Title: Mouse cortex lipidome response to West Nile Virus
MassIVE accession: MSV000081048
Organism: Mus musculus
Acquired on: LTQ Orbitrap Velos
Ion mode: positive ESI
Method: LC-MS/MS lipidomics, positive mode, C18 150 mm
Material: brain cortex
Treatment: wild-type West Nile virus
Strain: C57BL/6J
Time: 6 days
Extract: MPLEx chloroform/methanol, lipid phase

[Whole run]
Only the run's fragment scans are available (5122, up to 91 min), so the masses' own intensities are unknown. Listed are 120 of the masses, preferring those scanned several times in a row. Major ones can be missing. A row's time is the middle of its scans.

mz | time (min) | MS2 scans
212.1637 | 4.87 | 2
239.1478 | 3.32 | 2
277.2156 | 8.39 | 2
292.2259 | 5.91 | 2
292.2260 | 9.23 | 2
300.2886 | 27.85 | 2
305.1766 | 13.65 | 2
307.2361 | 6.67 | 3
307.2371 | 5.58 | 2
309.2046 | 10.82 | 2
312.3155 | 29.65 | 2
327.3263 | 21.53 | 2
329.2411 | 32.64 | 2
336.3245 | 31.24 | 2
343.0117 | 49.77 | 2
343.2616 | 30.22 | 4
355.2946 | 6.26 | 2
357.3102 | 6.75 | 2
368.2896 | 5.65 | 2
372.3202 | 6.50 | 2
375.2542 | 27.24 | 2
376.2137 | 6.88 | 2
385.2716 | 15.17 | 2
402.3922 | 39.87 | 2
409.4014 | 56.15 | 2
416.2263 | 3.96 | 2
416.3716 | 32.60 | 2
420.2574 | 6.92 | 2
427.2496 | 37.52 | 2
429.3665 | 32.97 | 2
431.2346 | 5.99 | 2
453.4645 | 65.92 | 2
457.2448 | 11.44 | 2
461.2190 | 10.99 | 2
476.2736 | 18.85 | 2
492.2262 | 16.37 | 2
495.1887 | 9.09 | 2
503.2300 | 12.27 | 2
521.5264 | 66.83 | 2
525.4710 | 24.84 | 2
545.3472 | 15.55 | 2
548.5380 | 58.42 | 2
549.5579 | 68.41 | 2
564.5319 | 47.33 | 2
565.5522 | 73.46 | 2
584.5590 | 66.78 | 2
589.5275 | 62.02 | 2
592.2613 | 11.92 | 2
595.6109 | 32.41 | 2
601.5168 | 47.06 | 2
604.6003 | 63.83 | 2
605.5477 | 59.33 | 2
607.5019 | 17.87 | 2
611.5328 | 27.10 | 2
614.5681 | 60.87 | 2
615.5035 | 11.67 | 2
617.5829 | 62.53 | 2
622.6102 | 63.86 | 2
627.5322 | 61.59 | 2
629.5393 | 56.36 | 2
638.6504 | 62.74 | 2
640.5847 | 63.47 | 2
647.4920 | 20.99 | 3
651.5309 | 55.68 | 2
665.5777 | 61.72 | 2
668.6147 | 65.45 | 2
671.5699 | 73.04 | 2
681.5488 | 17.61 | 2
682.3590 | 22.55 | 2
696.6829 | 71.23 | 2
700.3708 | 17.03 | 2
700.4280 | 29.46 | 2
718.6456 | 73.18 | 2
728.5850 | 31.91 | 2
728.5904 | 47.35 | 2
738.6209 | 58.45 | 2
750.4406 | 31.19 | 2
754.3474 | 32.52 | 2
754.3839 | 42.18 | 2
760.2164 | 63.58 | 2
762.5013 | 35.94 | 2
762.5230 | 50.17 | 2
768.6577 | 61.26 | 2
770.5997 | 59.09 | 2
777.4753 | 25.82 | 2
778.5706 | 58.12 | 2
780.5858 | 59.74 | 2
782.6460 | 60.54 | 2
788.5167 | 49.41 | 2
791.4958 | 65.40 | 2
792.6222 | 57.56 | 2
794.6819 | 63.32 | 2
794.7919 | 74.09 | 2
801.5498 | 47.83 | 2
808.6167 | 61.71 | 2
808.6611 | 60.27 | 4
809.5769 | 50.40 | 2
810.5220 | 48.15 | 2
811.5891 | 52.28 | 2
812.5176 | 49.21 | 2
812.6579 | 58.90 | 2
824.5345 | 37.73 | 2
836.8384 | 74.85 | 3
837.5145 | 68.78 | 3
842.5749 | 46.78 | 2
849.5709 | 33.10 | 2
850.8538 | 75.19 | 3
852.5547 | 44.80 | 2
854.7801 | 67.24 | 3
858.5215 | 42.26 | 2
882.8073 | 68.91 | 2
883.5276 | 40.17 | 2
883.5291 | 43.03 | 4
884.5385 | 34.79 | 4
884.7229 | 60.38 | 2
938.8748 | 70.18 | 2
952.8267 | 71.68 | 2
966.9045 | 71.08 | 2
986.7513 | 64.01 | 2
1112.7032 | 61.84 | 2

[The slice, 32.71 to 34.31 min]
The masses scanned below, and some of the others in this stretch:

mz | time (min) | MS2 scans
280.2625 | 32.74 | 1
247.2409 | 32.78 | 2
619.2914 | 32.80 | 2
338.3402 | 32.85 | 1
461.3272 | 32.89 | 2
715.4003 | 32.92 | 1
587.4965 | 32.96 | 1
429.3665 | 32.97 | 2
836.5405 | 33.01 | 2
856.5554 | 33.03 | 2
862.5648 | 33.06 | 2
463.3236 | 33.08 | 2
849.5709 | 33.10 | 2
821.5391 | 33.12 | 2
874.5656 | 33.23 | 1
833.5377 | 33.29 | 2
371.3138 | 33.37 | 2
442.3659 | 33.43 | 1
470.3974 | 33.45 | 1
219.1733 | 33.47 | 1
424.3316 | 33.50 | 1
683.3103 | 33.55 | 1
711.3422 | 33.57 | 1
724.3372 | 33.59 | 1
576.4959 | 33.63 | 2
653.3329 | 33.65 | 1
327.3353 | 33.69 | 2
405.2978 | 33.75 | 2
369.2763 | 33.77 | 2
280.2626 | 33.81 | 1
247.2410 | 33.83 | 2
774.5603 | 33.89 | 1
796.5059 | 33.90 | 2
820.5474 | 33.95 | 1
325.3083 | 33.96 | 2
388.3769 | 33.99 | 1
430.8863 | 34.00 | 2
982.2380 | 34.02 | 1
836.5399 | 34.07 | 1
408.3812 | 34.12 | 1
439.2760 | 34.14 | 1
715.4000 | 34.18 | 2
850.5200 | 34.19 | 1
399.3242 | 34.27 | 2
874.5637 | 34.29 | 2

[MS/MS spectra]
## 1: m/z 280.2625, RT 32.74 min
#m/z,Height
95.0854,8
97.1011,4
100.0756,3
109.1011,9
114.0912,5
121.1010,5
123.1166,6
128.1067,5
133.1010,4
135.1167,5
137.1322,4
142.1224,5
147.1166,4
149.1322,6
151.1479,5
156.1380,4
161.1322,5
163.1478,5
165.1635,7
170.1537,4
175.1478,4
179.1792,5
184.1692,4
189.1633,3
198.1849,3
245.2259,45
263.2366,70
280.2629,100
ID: The ion is C18H34NO+. Likely class: Fatty Acyls.
Peak formulas, by exact mass: 95.0854 C7H11+ (loss of C11H23NO); 97.1011 C7H13+ (loss of C11H21NO); 100.0756 C5H10NO+ (loss of C13H24); 109.1011 C8H13+ (loss of C10H21NO); 114.0912 C6H12NO+ (loss of C12H22); 121.1010 C9H13+ (loss of C9H21NO); 123.1166 C9H15+ (loss of C9H19NO); 128.1067 C7H14NO+ (loss of C11H20); 133.1010 C10H13+; 135.1167 C10H15+ (loss of C8H19NO); 137.1322 C10H17+ (loss of C8H17NO); 142.1224 C8H16NO+ (loss of C10H18); 147.1166 C11H15+; 149.1322 C11H17+ (loss of C7H17NO); 151.1479 C11H19+ (loss of C7H15NO); 156.1380 C9H18NO+ (loss of C9H16); 163.1478 C12H19+ (loss of C6H15NO); 165.1635 C12H21+ (loss of C6H13NO); 170.1537 C10H20NO+ (loss of C8H14); 179.1792 C13H23+ (loss of C5H11NO); 184.1692 C11H22NO+ (loss of C7H12); 198.1849 C12H24NO+ (loss of C6H10); 245.2259 C18H29+ (loss of H2O + NH3); 263.2366 C18H31O+ (loss of NH3); 280.2629 precursor

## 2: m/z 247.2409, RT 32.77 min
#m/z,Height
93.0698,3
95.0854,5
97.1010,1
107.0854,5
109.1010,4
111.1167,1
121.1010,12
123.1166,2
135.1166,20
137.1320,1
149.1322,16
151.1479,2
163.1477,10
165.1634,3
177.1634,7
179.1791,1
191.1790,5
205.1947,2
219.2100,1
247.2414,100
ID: The ion is C18H31+.
Peak formulas, by exact mass: 93.0698 C7H9+ (loss of C11H22); 95.0854 C7H11+ (loss of C11H20); 97.1010 C7H13+ (loss of C11H18); 107.0854 C8H11+ (loss of C10H20); 109.1010 C8H13+ (loss of C10H18); 121.1010 C9H13+ (loss of C9H18); 123.1166 C9H15+ (loss of C9H16); 135.1166 C10H15+ (loss of C8H16); 137.1320 C10H17+ (loss of C8H14); 149.1322 C11H17+ (loss of C7H14); 151.1479 C11H19+ (loss of C7H12); 163.1477 C12H19+ (loss of C6H12); 165.1634 C12H21+ (loss of C6H10); 177.1634 C13H21+ (loss of C5H10); 179.1791 C13H23+ (loss of C5H8); 191.1790 C14H23+ (loss of C4H8); 205.1947 C15H25+ (loss of C3H6); 247.2414 precursor

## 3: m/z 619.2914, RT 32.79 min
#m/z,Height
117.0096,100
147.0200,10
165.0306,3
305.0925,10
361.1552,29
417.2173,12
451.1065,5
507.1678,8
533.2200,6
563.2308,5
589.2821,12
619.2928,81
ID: Precursor loses CH2O to 589.2821. Tentative formulas, best first: C33H49O7P2+ 0.22.

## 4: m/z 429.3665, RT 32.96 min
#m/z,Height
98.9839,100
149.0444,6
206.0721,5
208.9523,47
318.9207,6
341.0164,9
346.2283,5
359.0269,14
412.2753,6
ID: Tentative composition C24H49N2O4+. Another ion of the same compound would help confirm this. Much of the strong signal is not assigned to this ion.

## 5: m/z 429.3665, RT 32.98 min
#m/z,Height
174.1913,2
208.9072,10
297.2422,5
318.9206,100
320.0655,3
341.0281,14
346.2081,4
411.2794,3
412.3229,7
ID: Tentative composition C24H49N2O4+. Another ion of the same compound would help confirm this. Much of the strong signal is not assigned to this ion.

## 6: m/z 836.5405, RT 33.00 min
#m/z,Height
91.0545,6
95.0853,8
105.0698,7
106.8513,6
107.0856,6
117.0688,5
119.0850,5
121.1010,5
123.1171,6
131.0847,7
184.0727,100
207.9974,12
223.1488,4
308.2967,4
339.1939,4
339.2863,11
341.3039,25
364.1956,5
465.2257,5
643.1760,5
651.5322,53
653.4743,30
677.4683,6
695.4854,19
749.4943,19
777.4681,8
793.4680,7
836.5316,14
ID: Fragments are those of a phosphatidylserine. Mass fits PS 40:6, C46H78NO10P, as [M+H]+. Sum composition; the individual chains are not resolved.
Peak formulas, by exact mass: 91.0545 C7H7+; 95.0853 C7H11+; 105.0698 C8H9+; 107.0856 C8H11+; 117.0688 C9H9+; 119.0850 C9H11+; 121.1010 C9H13+; 123.1171 C9H15+; 131.0847 C10H11+; 341.3039 C21H41O3+; 677.4683 C43H66O4P+; 777.4681 C43H70O10P+ (loss of C3H9N); 836.5316 precursor

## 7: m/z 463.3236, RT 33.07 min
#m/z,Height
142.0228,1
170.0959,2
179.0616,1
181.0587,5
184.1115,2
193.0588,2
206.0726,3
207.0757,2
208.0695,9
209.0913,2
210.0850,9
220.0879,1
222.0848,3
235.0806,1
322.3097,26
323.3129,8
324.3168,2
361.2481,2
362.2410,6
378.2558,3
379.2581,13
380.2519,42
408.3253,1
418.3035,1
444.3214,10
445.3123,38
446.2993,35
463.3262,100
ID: Precursor loses NH3 to 446.2993. Tentative formulas, best first: C23H44N4NaO4+ 0.66. If right, neutral C23H44N4O4, [M+Na]+. If C23H44N4NaO4+: fragments: 446.2993 C23H41N3NaO4+, 445.3123 C23H42N4NaO3+, 379.2581 C21H35N2O4+, 362.2410 C18H33N3NaO3+, 361.2481 C21H33N2O3+, 322.3097 C21H40NO+, 222.0848 C8H13N3NaO3+, 210.0850 C7H13N3NaO3+, 209.0913 C10H13N2O3+, 208.0695 C7H11N3NaO3+, 207.0757 C10H11N2O3+, 193.0588 C7H10N2NaO3+, 184.1115 C13H14N+, 181.0587 C6H10N2NaO3+, 170.0959 C12H12N+.

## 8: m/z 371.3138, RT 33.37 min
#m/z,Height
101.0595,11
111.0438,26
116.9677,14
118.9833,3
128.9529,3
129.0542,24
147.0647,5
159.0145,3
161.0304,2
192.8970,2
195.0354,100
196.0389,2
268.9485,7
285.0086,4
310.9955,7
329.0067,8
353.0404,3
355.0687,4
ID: The ion is C22H43O4+. Much of the strong signal is not assigned to this ion.

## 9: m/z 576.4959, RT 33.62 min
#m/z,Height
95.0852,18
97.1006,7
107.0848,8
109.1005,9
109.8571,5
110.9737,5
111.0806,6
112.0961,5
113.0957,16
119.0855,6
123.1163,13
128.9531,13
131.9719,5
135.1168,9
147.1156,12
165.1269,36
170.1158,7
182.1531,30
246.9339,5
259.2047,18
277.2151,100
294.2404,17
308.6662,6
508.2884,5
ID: The ion is C36H66NO4+.
Peak formulas, by exact mass: 95.0852 C7H11+; 97.1006 C7H13+; 107.0848 C8H11+; 109.1005 C8H13+; 111.0806 C7H11O+; 113.0957 C7H13O+; 119.0855 C9H11+; 123.1163 C9H15+; 135.1168 C10H15+; 147.1156 C11H15+; 165.1269 C11H17O+; 182.1531 C11H20NO+; 259.2047 C18H27O+; 277.2151 C18H29O2+

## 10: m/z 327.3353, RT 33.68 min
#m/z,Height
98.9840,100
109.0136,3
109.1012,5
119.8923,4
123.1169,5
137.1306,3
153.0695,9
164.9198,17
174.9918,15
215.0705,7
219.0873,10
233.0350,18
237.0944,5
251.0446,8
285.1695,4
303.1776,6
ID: Fragments with one fitting formula: 123.1169 C9H15+, 109.1012 C8H13+.

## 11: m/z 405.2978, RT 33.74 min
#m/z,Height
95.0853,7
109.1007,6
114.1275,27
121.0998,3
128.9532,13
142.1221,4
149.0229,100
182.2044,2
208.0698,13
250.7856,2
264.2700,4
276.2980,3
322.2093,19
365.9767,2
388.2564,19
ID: Tentative composition C25H41O4+.
Peak formulas, by exact mass: 95.0853 C7H11+; 109.1007 C8H13+; 149.0229 C8H5O3+

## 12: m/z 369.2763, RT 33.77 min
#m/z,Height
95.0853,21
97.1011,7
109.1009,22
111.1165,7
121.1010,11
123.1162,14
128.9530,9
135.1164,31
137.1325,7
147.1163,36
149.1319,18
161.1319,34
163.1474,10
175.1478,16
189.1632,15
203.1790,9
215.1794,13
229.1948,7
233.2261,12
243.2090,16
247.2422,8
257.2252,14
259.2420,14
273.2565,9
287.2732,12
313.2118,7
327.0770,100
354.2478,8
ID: Fragments with one fitting formula: 163.1474 C12H19+, 161.1319 C12H17+, 149.1319 C11H17+, 147.1163 C11H15+, 137.1325 C10H17+, 135.1164 C10H15+, 123.1162 C9H15+, 121.1010 C9H13+, 111.1165 C8H15+, 109.1009 C8H13+, 97.1011 C7H13+, 95.0853 C7H11+.

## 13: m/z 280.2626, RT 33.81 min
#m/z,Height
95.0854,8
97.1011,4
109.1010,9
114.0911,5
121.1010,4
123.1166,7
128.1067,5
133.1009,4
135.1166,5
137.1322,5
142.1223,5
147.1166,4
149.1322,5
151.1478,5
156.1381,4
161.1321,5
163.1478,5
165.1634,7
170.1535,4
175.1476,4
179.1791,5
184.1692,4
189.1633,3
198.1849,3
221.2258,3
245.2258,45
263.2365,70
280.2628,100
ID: The ion is C18H34NO+. Likely class: Fatty Acyls.
Peak formulas, by exact mass: 95.0854 C7H11+ (loss of C11H23NO); 97.1011 C7H13+ (loss of C11H21NO); 109.1010 C8H13+ (loss of C10H21NO); 114.0911 C6H12NO+ (loss of C12H22); 121.1010 C9H13+ (loss of C9H21NO); 123.1166 C9H15+ (loss of C9H19NO); 128.1067 C7H14NO+ (loss of C11H20); 133.1009 C10H13+; 135.1166 C10H15+ (loss of C8H19NO); 137.1322 C10H17+ (loss of C8H17NO); 142.1223 C8H16NO+ (loss of C10H18); 147.1166 C11H15+; 149.1322 C11H17+ (loss of C7H17NO); 151.1478 C11H19+ (loss of C7H15NO); 156.1381 C9H18NO+ (loss of C9H16); 163.1478 C12H19+ (loss of C6H15NO); 165.1634 C12H21+ (loss of C6H13NO); 170.1535 C10H20NO+ (loss of C8H14); 179.1791 C13H23+ (loss of C5H11NO); 184.1692 C11H22NO+ (loss of C7H12); 198.1849 C12H24NO+ (loss of C6H10); 221.2258 C16H29+ (loss of C2H5NO); 245.2258 C18H29+ (loss of H2O + NH3); 263.2365 C18H31O+ (loss of NH3); 280.2628 precursor

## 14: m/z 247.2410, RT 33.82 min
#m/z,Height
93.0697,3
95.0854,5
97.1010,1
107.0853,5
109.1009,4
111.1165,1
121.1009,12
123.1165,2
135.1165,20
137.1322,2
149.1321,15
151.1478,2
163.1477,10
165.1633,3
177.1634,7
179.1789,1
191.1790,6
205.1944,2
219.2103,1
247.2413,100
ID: The ion is C18H31+.
Peak formulas, by exact mass: 93.0697 C7H9+ (loss of C11H22); 95.0854 C7H11+ (loss of C11H20); 97.1010 C7H13+ (loss of C11H18); 107.0853 C8H11+ (loss of C10H20); 109.1009 C8H13+ (loss of C10H18); 121.1009 C9H13+ (loss of C9H18); 123.1165 C9H15+ (loss of C9H16); 135.1165 C10H15+ (loss of C8H16); 137.1322 C10H17+ (loss of C8H14); 149.1321 C11H17+ (loss of C7H14); 151.1478 C11H19+ (loss of C7H12); 163.1477 C12H19+ (loss of C6H12); 165.1633 C12H21+ (loss of C6H10); 177.1634 C13H21+ (loss of C5H10); 179.1789 C13H23+ (loss of C5H8); 191.1790 C14H23+ (loss of C4H8); 205.1944 C15H25+ (loss of C3H6); 247.2413 precursor

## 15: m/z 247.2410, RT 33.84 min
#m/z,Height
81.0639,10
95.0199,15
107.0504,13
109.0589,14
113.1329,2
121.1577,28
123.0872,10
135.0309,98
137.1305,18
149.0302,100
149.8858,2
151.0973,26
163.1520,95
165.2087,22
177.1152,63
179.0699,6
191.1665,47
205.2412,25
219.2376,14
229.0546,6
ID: The ion is C18H31+. A better scan would help confirm this. Much of the strong signal is not assigned to this ion.

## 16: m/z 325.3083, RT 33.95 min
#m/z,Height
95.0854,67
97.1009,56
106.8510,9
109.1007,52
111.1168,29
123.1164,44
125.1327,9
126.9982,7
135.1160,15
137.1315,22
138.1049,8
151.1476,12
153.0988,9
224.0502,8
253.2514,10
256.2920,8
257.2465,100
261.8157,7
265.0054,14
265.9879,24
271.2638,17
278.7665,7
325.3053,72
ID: Tentative composition C21H41O2+.
Peak formulas, by exact mass: 95.0854 C7H11+; 97.1009 C7H13+; 109.1007 C8H13+; 111.1168 C8H15+; 123.1164 C9H15+; 125.1327 C9H17+; 135.1160 C10H15+; 137.1315 C10H17+ (loss of C11H24O2); 151.1476 C11H19+ (loss of C10H22O2); 253.2514 C17H33O+ (loss of C4H8O); 257.2465 C16H33O2+ (loss of C5H8); 271.2638 C17H35O2+ (loss of C4H6)

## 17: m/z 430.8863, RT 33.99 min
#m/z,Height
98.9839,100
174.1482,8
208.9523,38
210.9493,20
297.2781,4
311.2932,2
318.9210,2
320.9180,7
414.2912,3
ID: Likely inorganic or metal-containing ion.

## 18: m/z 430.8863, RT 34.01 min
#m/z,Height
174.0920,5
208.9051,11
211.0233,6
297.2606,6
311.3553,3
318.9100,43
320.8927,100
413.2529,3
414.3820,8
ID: Likely inorganic or metal-containing ion. A better scan would help confirm this.

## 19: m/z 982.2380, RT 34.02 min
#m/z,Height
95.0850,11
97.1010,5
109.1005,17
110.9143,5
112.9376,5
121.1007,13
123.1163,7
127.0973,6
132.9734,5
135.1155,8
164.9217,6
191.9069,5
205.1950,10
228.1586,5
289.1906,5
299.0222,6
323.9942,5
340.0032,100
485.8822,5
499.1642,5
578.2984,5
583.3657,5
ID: Fragments with one fitting formula: 127.0973 C5H11N4+, 123.1163 C9H15+, 121.1007 C9H13+, 109.1005 C8H13+, 97.1010 C7H13+, 95.0850 C7H11+.

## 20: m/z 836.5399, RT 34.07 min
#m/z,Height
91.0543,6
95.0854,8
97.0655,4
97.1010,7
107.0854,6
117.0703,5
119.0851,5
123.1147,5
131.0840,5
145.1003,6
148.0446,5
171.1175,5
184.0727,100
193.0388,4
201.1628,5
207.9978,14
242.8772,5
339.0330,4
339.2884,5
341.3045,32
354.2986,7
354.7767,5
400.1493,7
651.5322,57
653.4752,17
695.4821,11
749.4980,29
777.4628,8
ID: Level 3: PS 40:6 | C46H78NO10P | [M+H]+. Sum composition; the individual chains are not resolved.
Peak formulas, by exact mass: 91.0543 C7H7+; 95.0854 C7H11+; 97.0655 C6H9O+; 97.1010 C7H13+; 107.0854 C8H11+; 117.0703 C9H9+; 119.0851 C9H11+; 145.1003 C11H13+; 201.1628 C15H21+; 339.2884 C21H39O3+; 341.3045 C21H41O3+; 354.2986 C21H40NO3+; 400.1493 C18H27NO7P+; 695.4821 C36H72O10P+ (loss of C10H7N)

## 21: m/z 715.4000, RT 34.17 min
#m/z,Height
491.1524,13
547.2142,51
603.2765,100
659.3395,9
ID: Tentative formulas, best first: C38H60NaO11+ 0.50; C40H59O11+ 0.14. If right, neutral C38H60O11, [M+Na]+. If C38H60NaO11+: assigned product ions: 659.3395 C34H52NaO11+, 603.2765 C30H44NaO11+, 547.2142 C26H36NaO11+, 491.1524 C22H28NaO11+.

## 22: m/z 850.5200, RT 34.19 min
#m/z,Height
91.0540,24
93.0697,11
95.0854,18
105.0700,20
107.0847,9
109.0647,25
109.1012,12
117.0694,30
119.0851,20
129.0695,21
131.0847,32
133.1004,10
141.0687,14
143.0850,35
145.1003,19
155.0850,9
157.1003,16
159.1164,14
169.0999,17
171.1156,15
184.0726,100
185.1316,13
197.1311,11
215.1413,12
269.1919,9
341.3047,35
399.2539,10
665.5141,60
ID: Lipid PS 40:7;O (C46H76NO11P, [M+H]+); chains and positions are not fixed.
Peak formulas, by exact mass: 91.0540 C7H7+; 93.0697 C7H9+; 95.0854 C7H11+; 105.0700 C8H9+; 107.0847 C8H11+; 109.0647 C7H9O+; 109.1012 C8H13+; 117.0694 C9H9+; 119.0851 C9H11+; 129.0695 C10H9+; 131.0847 C10H11+; 133.1004 C10H13+; 141.0687 C11H9+; 143.0850 C11H11+; 145.1003 C11H13+; 155.0850 C12H11+; 157.1003 C12H13+; 159.1164 C12H15+; 169.0999 C13H13+; 171.1156 C13H15+; 184.0726 C5H15NO4P+; 185.1316 C14H17+; 197.1311 C15H17+; 341.3047 C21H41O3+; 665.5141 C43H69O5+ (loss of C3H8NO6P)

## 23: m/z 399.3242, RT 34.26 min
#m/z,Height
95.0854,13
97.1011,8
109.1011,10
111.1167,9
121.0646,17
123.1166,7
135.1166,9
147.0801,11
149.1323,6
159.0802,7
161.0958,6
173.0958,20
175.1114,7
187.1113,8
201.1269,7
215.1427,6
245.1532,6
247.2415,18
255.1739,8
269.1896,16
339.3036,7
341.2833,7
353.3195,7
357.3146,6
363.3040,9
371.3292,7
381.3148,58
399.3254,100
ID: Tentative composition C27H43O2+. Likely class: Steroids and steroid derivatives.
Peak formulas, by exact mass: 95.0854 C7H11+; 97.1011 C7H13+; 109.1011 C8H13+; 111.1167 C8H15+; 121.0646 C8H9O+; 123.1166 C9H15+; 135.1166 C10H15+; 147.0801 C10H11O+; 149.1323 C11H17+; 159.0802 C11H11O+; 161.0958 C11H13O+; 173.0958 C12H13O+; 175.1114 C12H15O+; 187.1113 C13H15O+; 201.1269 C14H17O+ (loss of C13H26O); 215.1427 C15H19O+ (loss of C12H24O); 245.1532 C16H21O2+ (loss of C11H22); 247.2415 C18H31+ (loss of C9H12O2); 255.1739 C18H23O+ (loss of C9H20O); 269.1896 C19H25O+ (loss of C8H18O); 339.3036 C25H39+ (loss of C2H4O2); 341.2833 C24H37O+ (loss of C3H6O); 353.3195 C26H41+ (loss of CH2O2); 357.3146 C25H41O+ (loss of C2H2O); 363.3040 C27H39+ (loss of 2 H2O); 371.3292 C26H43O+ (loss of CO); 381.3148 C27H41O+ (loss of H2O); 399.3254 precursor

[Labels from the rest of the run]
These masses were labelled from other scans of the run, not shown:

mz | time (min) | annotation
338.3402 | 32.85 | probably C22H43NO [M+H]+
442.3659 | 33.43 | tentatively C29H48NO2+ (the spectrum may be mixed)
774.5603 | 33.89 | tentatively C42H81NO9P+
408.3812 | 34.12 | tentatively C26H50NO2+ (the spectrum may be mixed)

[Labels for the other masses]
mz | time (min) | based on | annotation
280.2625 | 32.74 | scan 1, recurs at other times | C18H34NO+ (perhaps background, or a peak's tail)
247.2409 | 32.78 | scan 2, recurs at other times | C18H31+ (perhaps background, or a peak's tail)
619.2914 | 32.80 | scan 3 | unlabelled
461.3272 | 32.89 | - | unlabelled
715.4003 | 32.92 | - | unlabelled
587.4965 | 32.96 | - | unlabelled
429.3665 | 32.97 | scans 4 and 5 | tentatively C24H49N2O4+ (the spectrum may be mixed)
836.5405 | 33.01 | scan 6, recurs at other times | PS 40:6, C46H78NO10P [M+H]+ (perhaps background, or a peak's tail)
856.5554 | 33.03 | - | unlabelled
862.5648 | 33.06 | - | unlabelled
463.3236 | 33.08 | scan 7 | unlabelled
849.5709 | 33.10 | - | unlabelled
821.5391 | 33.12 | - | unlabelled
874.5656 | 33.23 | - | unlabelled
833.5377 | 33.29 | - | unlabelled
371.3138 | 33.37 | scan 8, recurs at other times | probably C22H43O4+ (the spectrum may be mixed) (perhaps background, or a peak's tail)
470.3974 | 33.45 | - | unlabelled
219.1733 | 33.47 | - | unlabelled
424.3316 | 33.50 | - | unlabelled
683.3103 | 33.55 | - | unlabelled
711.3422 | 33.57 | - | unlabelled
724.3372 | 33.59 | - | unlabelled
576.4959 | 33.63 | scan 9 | C36H66NO4+
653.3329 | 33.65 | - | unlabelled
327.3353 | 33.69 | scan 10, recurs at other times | unlabelled (perhaps background, or a peak's tail)
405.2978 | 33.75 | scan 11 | tentatively C25H41O4+
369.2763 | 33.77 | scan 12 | unlabelled
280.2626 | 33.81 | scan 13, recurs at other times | C18H34NO+ (perhaps background, or a peak's tail)
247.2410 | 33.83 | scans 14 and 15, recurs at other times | C18H31+ (perhaps background, or a peak's tail)
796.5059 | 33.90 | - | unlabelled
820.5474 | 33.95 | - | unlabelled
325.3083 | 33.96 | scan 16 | tentatively C21H41O2+
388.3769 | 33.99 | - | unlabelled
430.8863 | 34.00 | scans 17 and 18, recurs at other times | probably an inorganic or metal-containing ion (perhaps background, or a peak's tail)
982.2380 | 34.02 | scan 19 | unlabelled
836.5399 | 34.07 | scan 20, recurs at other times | PS 40:6, C46H78NO10P [M+H]+ (perhaps background, or a peak's tail)
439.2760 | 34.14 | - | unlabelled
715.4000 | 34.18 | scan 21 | unlabelled
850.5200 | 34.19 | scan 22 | PS 40:7;O, C46H76NO11P [M+H]+
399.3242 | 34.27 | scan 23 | tentatively C27H43O2+
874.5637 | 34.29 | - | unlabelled